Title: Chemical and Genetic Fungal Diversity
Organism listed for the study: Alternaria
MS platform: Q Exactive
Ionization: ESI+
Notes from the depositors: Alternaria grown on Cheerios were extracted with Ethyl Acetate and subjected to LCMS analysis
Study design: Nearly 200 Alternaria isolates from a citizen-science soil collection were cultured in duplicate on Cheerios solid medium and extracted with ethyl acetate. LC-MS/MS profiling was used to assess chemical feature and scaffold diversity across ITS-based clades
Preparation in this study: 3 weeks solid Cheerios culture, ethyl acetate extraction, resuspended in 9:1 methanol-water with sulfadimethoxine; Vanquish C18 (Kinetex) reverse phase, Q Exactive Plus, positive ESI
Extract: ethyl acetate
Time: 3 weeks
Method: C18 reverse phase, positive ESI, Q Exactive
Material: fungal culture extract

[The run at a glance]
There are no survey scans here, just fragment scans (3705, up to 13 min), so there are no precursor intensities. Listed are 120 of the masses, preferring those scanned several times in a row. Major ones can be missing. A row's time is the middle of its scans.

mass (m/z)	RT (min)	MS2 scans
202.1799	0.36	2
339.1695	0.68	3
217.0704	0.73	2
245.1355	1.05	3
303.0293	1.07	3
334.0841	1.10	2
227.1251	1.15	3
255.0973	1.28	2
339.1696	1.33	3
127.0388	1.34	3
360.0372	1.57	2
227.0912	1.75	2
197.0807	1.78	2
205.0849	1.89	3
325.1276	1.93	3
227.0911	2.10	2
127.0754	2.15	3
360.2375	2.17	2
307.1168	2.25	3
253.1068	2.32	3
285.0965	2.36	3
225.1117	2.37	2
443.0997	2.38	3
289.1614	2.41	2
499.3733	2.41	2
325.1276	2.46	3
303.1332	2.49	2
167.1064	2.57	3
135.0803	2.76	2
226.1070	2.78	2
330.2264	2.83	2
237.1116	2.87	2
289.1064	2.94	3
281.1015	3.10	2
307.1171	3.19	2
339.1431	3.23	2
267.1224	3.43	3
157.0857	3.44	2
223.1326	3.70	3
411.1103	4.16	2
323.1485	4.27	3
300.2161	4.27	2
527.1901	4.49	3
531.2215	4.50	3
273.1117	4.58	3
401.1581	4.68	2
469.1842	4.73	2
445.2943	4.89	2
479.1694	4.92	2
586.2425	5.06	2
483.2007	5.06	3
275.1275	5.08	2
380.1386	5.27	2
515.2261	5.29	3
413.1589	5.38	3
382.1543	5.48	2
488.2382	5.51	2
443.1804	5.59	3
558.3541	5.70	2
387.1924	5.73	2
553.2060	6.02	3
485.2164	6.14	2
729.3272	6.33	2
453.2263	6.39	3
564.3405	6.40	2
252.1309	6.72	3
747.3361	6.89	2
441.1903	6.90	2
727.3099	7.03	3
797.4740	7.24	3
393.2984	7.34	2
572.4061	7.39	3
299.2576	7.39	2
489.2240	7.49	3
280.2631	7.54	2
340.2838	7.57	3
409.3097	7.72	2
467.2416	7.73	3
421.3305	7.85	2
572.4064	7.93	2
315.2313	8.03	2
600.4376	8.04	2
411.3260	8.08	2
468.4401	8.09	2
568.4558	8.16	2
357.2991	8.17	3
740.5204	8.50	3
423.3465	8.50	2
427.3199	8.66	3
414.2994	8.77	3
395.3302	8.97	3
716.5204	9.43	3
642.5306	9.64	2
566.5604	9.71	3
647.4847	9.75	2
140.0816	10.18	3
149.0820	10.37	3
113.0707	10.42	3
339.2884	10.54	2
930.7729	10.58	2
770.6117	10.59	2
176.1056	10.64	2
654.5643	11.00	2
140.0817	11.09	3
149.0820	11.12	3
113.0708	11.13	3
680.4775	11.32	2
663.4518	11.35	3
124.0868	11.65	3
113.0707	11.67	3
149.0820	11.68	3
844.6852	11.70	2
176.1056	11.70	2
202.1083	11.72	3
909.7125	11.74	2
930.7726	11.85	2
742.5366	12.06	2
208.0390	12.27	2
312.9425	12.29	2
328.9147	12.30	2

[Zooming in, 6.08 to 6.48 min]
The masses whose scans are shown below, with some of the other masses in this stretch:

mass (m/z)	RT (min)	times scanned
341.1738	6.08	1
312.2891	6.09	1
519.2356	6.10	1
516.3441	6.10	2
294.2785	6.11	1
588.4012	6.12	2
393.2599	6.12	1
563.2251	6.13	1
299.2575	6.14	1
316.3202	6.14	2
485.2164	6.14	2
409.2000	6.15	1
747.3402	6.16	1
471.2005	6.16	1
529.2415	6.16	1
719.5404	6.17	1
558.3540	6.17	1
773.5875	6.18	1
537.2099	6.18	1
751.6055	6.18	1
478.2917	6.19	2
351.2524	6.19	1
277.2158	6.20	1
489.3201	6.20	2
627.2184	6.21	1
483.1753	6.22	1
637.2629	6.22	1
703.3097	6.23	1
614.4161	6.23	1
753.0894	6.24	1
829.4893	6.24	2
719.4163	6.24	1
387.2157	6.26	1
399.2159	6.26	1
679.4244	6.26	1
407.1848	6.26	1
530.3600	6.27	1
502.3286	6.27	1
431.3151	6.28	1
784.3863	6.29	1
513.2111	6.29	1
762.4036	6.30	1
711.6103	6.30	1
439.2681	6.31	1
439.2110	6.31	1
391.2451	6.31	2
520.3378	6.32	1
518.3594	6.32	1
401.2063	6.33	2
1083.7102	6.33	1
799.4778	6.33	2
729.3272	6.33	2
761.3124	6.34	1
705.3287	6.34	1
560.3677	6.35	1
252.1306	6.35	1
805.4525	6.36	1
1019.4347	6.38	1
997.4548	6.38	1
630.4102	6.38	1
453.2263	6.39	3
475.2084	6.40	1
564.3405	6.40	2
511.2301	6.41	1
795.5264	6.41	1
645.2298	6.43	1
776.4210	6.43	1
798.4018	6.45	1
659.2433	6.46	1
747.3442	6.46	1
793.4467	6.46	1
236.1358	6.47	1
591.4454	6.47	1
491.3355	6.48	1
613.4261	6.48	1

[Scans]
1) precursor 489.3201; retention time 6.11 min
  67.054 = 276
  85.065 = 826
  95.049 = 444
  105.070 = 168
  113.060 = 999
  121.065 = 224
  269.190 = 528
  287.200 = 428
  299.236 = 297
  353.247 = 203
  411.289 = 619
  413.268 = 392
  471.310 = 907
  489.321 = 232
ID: The ion is C29H45O6+.
Fragment ions:
489.321 precursor
471.310 C29H43O5+ loss of H2O
413.268 C26H37O4+ loss of C3H8O2
411.289 C27H39O3+ loss of C2H6O3
353.247 C24H33O2+
299.236 C21H31O+
287.200 C19H27O2+
269.190 C19H25O+
121.065 C8H9O+
113.060 C6H9O2+
105.070 C8H9+
95.049 C6H7O+
85.065 C5H9O+
67.054 C5H7+

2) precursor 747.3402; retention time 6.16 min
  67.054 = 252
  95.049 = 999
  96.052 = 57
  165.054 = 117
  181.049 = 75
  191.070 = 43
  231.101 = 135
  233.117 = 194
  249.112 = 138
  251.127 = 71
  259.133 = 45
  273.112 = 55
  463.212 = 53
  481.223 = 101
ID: Small ions: 95.049 C6H7O+, 67.054 C5H7+.

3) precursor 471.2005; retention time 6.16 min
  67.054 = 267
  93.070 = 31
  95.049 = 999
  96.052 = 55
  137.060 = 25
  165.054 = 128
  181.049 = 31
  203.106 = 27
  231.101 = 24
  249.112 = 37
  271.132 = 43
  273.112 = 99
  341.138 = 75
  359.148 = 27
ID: Tentative composition C26H31O8+.
Fragment ions:
341.138 C20H21O5+
273.112 C16H17O4+
271.132 C17H19O3+
165.054 C9H9O3+
95.049 C6H7O+
67.054 C5H7+

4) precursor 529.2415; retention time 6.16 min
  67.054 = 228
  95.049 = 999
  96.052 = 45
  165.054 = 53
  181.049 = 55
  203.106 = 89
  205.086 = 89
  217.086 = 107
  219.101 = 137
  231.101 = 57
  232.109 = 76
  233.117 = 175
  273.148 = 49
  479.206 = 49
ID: C29H37O9+; most likely C29H36O9 as [M+H]+. No structure assigned.
Fragment ions:
479.206 C28H31O7+
273.148 C17H21O3+
233.117 C14H17O3+
231.101 C14H15O3+
219.101 C13H15O3+
217.086 C13H13O3+
205.086 C12H13O3+
203.106 C13H15O2+
181.049 C9H9O4+
165.054 C9H9O3+
95.049 C6H7O+
67.054 C5H7+

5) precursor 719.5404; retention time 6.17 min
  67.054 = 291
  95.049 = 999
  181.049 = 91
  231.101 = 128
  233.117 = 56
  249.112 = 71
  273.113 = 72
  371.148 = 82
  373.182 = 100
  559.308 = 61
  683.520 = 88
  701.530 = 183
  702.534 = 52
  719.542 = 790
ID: Tentative composition C39H77NO8P+. The selected precursor is its M+1 isotope peak.

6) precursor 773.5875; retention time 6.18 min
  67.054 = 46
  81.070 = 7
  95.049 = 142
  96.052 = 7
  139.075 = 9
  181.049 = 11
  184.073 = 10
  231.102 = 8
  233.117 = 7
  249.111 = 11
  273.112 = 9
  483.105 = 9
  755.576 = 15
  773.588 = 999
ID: Precursor loses H2O to 755.576. Small ions: 139.075 C8H11O2+, 95.049 C6H7O+, 81.070 C6H9+, 67.054 C5H7+.

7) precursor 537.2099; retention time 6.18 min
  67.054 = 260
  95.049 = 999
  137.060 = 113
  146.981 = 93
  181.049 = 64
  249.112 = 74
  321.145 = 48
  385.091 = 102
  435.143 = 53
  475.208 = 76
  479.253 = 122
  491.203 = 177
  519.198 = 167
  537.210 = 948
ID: Tentative composition C28H34NaO9+. This ion alone may not settle the call.
Fragment ions:
537.210 precursor
519.198 C28H32NaO8+ loss of H2O
491.203 C27H32NaO7+ loss of CH2O2
475.208 C27H32NaO6+ loss of CH2O3
435.143 C25H23O7+
385.091 C20H17O8+
321.145 C19H22NaO3+
249.112 C14H17O4+
181.049 C9H9O4+
137.060 C8H9O2+
95.049 C6H7O+
67.054 C5H7+

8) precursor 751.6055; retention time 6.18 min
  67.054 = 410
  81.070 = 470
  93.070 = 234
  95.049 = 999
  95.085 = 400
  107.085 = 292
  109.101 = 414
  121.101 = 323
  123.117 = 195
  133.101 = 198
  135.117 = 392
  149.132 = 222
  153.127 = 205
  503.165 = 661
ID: Small ions: 153.127 C10H17O+, 149.132 C11H17+, 135.117 C10H15+, 133.101 C10H13+, 123.117 C9H15+, 121.101 C9H13+, 109.101 C8H13+, 107.085 C8H11+, 95.085 C7H11+, 95.049 C6H7O+, 93.070 C7H9+, 81.070 C6H9+, 67.054 C5H7+.

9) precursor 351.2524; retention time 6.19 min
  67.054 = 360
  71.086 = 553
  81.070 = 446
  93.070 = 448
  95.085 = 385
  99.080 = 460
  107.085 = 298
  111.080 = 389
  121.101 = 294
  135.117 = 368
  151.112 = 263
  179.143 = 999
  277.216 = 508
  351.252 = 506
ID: The ion is C21H35O4+.
Fragment ions:
351.252 precursor
277.216 C18H29O2+ loss of C3H6O2
179.143 C12H19O+
151.112 C10H15O+
135.117 C10H15+
121.101 C9H13+
111.080 C7H11O+
107.085 C8H11+
99.080 C6H11O+
95.085 C7H11+
93.070 C7H9+
81.070 C6H9+
71.086 C5H11+
67.054 C5H7+

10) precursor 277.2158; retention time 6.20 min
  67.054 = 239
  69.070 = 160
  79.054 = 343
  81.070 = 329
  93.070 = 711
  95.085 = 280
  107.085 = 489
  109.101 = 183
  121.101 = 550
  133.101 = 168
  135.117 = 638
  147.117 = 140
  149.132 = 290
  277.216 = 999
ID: The ion is C18H29O2+.
Fragment ions:
277.216 precursor
149.132 C11H17+
147.117 C11H15+
135.117 C10H15+
133.101 C10H13+
121.101 C9H13+
109.101 C8H13+
107.085 C8H11+
95.085 C7H11+
93.070 C7H9+
81.070 C6H9+
79.054 C6H7+
69.070 C5H9+
67.054 C5H7+

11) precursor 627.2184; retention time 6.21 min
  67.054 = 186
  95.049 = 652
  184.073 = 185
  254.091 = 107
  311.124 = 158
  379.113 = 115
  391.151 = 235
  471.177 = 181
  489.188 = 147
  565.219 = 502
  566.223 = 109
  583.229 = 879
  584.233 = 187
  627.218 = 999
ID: C34H36NaO10+; most likely C34H36O10 as [M+Na]+. No structure assigned.
Fragment ions:
627.218 precursor
583.229 C33H36NaO8+ loss of CO2
565.219 C33H34NaO7+ loss of CH2O3
489.188 C27H30NaO7+
471.177 C27H28NaO6+
391.151 C22H24NaO5+
311.124 C17H20NaO4+
254.091 C14H15NaO3+•
95.049 C6H7O+
67.054 C5H7+

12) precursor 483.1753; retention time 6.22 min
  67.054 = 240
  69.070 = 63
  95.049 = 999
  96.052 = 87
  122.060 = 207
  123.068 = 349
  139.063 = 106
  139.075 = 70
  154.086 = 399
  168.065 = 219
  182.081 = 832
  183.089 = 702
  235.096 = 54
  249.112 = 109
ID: Formula candidates: C25H27N2O8+, score 0.76. Assuming C25H27N2O8+: fragments: 249.112 C14H17O4+, 235.096 C13H15O4+, 182.081 C9H12NO3+, 168.065 C8H10NO3+, 154.086 C8H12NO2+, 139.075 C8H11O2+, 122.060 C7H8NO+, 95.049 C6H7O+, 69.070 C5H9+, 67.054 C5H7+.

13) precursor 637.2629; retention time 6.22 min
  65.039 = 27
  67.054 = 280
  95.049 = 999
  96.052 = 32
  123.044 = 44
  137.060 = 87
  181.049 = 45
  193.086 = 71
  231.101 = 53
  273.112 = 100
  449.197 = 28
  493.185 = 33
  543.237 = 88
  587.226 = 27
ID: Formula candidates: C35H41O11+, score 0.75. Top candidate: [M+H]+ of C35H40O11. Assuming C35H41O11+: fragment formulas: 543.237 C33H35O7+, 273.112 C16H17O4+, 231.101 C14H15O3+, 193.086 C11H13O3+, 181.049 C9H9O4+, 137.060 C8H9O2+, 123.044 C7H7O2+, 95.049 C6H7O+, 67.054 C5H7+.

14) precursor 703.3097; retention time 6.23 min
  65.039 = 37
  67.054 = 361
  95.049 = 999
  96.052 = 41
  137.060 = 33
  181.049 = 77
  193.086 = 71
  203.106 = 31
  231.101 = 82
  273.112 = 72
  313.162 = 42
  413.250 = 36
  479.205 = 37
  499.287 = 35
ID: Small ions: 95.049 C6H7O+, 67.054 C5H7+.

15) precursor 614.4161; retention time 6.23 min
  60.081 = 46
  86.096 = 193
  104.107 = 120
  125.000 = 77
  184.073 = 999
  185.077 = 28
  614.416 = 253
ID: Small ions: 104.107 C5H14NO+, 86.096 C5H12N+.

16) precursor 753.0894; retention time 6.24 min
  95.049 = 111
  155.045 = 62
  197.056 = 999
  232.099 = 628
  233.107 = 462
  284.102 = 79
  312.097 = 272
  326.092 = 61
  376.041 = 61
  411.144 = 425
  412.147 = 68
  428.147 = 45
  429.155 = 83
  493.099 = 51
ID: Small ions: 155.045 C6H7N2O3+, 95.049 C6H7O+.

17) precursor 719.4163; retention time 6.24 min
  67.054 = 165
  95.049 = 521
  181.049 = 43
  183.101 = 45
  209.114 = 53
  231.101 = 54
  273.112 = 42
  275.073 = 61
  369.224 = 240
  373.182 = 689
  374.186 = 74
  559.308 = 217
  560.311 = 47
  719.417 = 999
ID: Small ions: 95.049 C6H7O+, 67.054 C5H7+.

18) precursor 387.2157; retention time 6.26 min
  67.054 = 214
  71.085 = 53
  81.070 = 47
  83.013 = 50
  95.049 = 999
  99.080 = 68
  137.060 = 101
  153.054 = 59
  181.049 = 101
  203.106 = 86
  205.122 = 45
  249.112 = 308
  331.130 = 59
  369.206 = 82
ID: The ion is C23H31O5+.
Fragment ions:
369.206 C23H29O4+ loss of H2O
249.112 C14H17O4+
205.122 C13H17O2+
203.106 C13H15O2+
181.049 C9H9O4+
153.054 C8H9O3+
137.060 C8H9O2+
99.080 C6H11O+
95.049 C6H7O+
83.013 C4H3O2+
81.070 C6H9+
71.085 C5H11+
67.054 C5H7+

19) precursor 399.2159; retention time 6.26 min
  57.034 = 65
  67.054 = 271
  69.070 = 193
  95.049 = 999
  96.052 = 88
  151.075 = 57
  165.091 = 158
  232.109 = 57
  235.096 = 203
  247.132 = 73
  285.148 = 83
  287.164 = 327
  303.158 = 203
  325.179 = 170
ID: The ion is C24H31O5+.
Fragment ions:
325.179 C21H25O3+ loss of C3H6O2
303.158 C18H23O4+ loss of C6H8O
287.164 C18H23O3+
285.148 C18H21O3+
247.132 C15H19O3+
235.096 C13H15O4+
165.091 C10H13O2+
151.075 C9H11O2+
95.049 C6H7O+
69.070 C5H9+
67.054 C5H7+
57.034 C3H5O+

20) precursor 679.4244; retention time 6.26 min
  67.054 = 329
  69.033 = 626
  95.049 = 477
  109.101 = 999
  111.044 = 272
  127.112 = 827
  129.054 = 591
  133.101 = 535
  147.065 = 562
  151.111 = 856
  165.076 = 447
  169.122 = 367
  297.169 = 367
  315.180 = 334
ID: Formula candidates: C34H63O13+, score 0.68. Top candidate: [M+H]+ of C34H62O13. Assuming C34H63O13+: assigned product ions: 315.180 C16H27O6+, 297.169 C16H25O5+, 169.122 C10H17O2+, 165.076 C6H13O5+, 151.111 C10H15O+, 147.065 C6H11O4+, 133.101 C10H13+, 129.054 C6H9O3+, 127.112 C8H15O+, 111.044 C6H7O2+, 109.101 C8H13+, 95.049 C6H7O+, 69.033 C4H5O+, 67.054 C5H7+.

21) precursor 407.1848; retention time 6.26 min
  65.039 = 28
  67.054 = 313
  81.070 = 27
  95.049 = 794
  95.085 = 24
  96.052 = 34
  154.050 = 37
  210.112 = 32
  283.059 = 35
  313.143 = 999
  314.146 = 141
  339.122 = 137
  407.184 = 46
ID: Tentative composition C25H27O5+.
Fragment ions:
407.184 precursor
339.122 C20H19O5+ loss of C5H8
313.143 C19H21O4+ loss of C6H6O
95.049 C6H7O+
67.054 C5H7+

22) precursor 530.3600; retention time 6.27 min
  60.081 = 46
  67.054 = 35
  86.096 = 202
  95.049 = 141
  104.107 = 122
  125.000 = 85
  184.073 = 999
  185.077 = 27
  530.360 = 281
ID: The ion is C28H53NO6P+.
Fragment ions:
530.360 precursor
184.073 C5H15NO4P+
125.000 C2H6O4P+
104.107 C5H14NO+
95.049 C6H7O+
86.096 C5H12N+
60.081 C3H10N+

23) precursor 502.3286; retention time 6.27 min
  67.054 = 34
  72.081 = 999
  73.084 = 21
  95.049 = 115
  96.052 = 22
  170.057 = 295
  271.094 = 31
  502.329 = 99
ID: Tentative composition C26H49NO6P+.
Fragment ions:
502.329 precursor
170.057 C4H13NO4P+
95.049 C6H7O+
72.081 C4H10N+
Candidates for C26H48NO6P [M+H]+, with the chance of each:
CCCCCC#CCC#CCCCCCCCCOCC(COP(=O)(O)OCCN(C)C)OC (36%)
other (64%)

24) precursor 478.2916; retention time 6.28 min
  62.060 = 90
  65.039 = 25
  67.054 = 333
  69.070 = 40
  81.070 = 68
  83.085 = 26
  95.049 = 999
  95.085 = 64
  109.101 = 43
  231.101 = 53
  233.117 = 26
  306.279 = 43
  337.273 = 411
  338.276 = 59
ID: Level 3: LPE 18:2 | C23H44NO7P | [M+H]+.
Fragment ions:
337.273 C21H37O3+
306.279 C20H36NO+
231.101 C14H15O3+
109.101 C8H13+
95.085 C7H11+
95.049 C6H7O+
81.070 C6H9+
69.070 C5H9+
67.054 C5H7+
62.060 C2H8NO+

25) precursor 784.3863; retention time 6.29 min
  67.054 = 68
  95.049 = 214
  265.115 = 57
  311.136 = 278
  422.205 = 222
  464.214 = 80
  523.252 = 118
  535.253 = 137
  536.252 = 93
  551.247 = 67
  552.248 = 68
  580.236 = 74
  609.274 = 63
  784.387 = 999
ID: Small ions: 95.049 C6H7O+, 67.054 C5H7+.

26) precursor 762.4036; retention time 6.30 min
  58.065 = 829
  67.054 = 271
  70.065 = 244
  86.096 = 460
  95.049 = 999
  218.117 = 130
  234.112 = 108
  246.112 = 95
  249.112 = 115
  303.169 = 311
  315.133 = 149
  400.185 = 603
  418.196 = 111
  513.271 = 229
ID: Small ions: 95.049 C6H7O+, 86.096 C5H12N+, 70.065 C4H8N+, 67.054 C5H7+, 58.065 C3H8N+.

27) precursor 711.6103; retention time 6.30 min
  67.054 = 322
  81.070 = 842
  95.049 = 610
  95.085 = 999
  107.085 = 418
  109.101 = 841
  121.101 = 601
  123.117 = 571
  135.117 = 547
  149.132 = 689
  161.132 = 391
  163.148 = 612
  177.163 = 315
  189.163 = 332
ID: Small ions: 163.148 C12H19+, 161.132 C12H17+, 149.132 C11H17+, 135.117 C10H15+, 123.117 C9H15+, 121.101 C9H13+, 109.101 C8H13+, 107.085 C8H11+, 95.085 C7H11+, 95.049 C6H7O+, 81.070 C6H9+, 67.054 C5H7+. Formula candidates: C43H83O7+, score 0.43.

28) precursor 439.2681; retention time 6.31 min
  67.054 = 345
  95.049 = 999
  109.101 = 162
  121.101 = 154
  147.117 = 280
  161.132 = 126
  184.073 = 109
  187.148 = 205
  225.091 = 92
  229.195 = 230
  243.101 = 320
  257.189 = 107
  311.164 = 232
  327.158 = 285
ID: C24H39O7+; most likely C24H38O7 as [M+H]+. No structure assigned.
Fragment ions:
257.189 C18H25O+
229.195 C17H25+
225.091 C15H13O2+
187.148 C14H19+
161.132 C12H17+
147.117 C11H15+
121.101 C9H13+
109.101 C8H13+
95.049 C6H7O+
67.054 C5H7+
Candidates for C24H38O7 [M+H]+, with the chance of each:
C=CC1(C)CC(=O)C2(O)C(C)(O1)C(OC(=O)CCC)C(O)C1C(C)(C)CCC(O)C12C (20%)
C=CC1(C)CC(=O)C2(O)C(C)(O1)C(O)C(OC1CCCO1)C1C(C)(C)CCC(O)C12C (4%)
other (76%)

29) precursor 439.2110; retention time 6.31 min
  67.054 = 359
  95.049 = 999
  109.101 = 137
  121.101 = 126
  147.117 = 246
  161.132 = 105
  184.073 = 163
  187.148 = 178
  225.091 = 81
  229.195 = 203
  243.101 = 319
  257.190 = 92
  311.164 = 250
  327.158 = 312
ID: Tentative composition C26H31O6+.
Fragment ions:
327.158 C20H23O4+
311.164 C20H23O3+
257.190 C18H25O+
243.101 C15H15O3+
229.195 C17H25+
225.091 C15H13O2+
187.148 C14H19+
161.132 C12H17+
147.117 C11H15+
121.101 C9H13+
109.101 C8H13+
95.049 C6H7O+
67.054 C5H7+

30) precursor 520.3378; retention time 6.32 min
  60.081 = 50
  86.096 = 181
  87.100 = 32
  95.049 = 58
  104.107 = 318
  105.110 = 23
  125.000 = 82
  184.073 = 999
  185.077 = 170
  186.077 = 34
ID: LPC 18:2, C26H50NO7P, [M+H]+; lysophosphatidylcholine by its class-specific fragments.
Fragment ions:
184.073 C5H15NO4P+
125.000 C2H6O4P+
104.107 C5H14NO+
95.049 C6H7O+
86.096 C5H12N+
60.081 C3H10N+

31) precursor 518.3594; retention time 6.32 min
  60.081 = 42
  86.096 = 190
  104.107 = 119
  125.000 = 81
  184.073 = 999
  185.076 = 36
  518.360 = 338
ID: Tentatively the lipid LPC O-19:3 (C27H52NO6P, [M+H]+).
Fragment ions:
518.360 precursor
184.073 C5H15NO4P+
125.000 C2H6O4P+
104.107 C5H14NO+
86.096 C5H12N+
60.081 C3H10N+

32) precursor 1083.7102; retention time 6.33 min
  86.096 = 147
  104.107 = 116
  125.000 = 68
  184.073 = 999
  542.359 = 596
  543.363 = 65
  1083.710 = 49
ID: The ion at 542.359 would be the monomer if this is a proton-bound dimer. Small ions: 104.107 C5H14NO+, 86.096 C5H12N+.

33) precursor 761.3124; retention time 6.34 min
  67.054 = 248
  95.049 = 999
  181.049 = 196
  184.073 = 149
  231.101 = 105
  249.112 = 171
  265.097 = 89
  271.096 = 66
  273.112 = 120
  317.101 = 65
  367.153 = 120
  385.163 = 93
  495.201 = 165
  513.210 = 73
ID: Small ions: 95.049 C6H7O+, 67.054 C5H7+.

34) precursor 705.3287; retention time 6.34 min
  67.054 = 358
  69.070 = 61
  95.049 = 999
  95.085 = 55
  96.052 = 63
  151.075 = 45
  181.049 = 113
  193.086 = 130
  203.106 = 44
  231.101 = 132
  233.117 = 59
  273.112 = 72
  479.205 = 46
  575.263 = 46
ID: Small ions: 95.085 C7H11+, 95.049 C6H7O+, 69.070 C5H9+, 67.054 C5H7+.

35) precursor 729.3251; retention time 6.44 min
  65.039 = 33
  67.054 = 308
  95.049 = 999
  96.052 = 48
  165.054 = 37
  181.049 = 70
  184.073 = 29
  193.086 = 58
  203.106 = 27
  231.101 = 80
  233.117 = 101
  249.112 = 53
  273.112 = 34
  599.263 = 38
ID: Tentative composition C42H49O11+. This ion alone may not settle the call.
Fragment ions:
249.112 C14H17O4+
233.117 C14H17O3+
231.101 C14H15O3+
193.086 C11H13O3+
181.049 C9H9O4+
95.049 C6H7O+
67.054 C5H7+

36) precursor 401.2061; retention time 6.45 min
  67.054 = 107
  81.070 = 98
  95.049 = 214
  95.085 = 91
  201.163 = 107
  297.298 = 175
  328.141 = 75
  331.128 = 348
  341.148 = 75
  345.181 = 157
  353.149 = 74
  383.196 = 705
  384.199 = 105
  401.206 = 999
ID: Tentative composition C22H29N2O5+.
Fragment ions:
401.206 precursor
383.196 C22H27N2O4+ loss of H2O
353.149 C20H21N2O4+
345.181 C19H25N2O4+ loss of C3H4O
341.148 C19H21N2O4+ loss of C3H8O
331.128 C17H19N2O5+ loss of C5H10
328.141 C18H20N2O4+•
201.163 C15H21+
95.085 C7H11+
95.049 C6H7O+
81.070 C6H9+
67.054 C5H7+

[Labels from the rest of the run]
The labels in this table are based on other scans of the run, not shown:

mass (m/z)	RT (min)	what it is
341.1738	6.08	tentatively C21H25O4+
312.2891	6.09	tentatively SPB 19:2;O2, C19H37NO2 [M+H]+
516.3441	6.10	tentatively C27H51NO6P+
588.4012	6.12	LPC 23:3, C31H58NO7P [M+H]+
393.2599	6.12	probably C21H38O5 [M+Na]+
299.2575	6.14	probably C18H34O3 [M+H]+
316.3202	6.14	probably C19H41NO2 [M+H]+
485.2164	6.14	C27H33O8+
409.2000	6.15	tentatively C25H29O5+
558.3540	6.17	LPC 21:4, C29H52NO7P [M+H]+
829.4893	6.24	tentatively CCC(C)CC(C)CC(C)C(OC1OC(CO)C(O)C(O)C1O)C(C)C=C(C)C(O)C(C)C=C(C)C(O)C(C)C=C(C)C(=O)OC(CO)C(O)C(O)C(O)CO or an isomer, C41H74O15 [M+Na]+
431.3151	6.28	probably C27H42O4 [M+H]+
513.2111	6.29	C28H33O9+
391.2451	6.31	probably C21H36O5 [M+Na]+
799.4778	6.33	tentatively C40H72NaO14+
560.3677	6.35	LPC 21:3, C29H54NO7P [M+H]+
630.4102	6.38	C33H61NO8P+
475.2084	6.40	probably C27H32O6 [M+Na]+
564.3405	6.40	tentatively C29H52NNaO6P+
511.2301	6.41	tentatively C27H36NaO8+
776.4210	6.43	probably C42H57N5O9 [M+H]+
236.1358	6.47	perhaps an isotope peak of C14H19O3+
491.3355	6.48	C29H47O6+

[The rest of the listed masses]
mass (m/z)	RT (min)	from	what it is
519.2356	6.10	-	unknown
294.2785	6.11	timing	probably [M+H-H2O]+ of the molecule that gives 312.2891 (tentatively SPB 19:2;O2)
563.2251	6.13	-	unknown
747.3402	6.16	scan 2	unknown
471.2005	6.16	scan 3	tentatively C26H31O8+
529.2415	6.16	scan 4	probably C29H36O9 [M+H]+
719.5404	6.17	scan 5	perhaps an isotope peak of C39H77NO8P+
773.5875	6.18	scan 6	unknown
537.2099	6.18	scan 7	tentatively C28H34NaO9+
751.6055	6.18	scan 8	unknown
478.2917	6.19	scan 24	LPE 18:2, C23H44NO7P [M+H]+
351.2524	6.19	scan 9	C21H35O4+
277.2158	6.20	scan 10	C18H29O2+
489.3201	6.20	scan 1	C29H45O6+
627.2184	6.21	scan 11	probably C34H36O10 [M+Na]+
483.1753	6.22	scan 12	unknown
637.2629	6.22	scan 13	unknown
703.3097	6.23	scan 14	unknown
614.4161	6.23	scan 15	unknown
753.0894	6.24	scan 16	unknown
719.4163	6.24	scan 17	unknown
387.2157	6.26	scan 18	C23H31O5+
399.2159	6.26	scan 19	C24H31O5+
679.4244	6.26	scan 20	unknown
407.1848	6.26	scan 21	tentatively C25H27O5+
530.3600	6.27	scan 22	C28H53NO6P+
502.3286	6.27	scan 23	tentatively C26H49NO6P+
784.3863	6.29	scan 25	unknown
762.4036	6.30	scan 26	unknown
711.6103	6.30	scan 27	unknown
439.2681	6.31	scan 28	probably C24H38O7 [M+H]+
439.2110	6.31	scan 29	tentatively C26H31O6+
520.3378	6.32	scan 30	LPC 18:2, C26H50NO7P [M+H]+
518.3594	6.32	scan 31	tentatively LPC O-19:3, C27H52NO6P [M+H]+
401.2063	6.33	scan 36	tentatively C22H29N2O5+
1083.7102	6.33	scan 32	unknown
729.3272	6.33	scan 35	tentatively C42H49O11+
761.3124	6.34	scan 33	unknown
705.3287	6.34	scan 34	unknown
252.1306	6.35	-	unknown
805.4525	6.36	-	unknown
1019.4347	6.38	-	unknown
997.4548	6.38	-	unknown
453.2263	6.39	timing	probably [M+H]+ of the molecule that gives 475.2084 (C27H32O6)
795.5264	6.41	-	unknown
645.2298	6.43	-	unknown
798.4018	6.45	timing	probably [M+Na]+ of the molecule that gives 776.4210 (C42H57N5O9)
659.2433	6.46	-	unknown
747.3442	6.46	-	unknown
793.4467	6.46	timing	probably [M+NH4]+ of the molecule that gives 776.4210 (C42H57N5O9)
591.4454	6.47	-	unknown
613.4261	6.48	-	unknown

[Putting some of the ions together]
- At 6.09 min, 2 masses probably come from one molecule, tentatively SPB 19:2;O2 (C19H37NO2): 312.2891 [M+H]+ and 294.2785 [M+H-H2O]+.
- At 6.40 min, 2 masses probably come from one molecule, C27H32O6: 475.2084 [M+Na]+ and 453.2263 [M+H]+.
- At 6.43 min, 3 masses probably come from one molecule, C42H57N5O9: 776.4210 [M+H]+, 798.4018 [M+Na]+ and 793.4467 [M+NH4]+.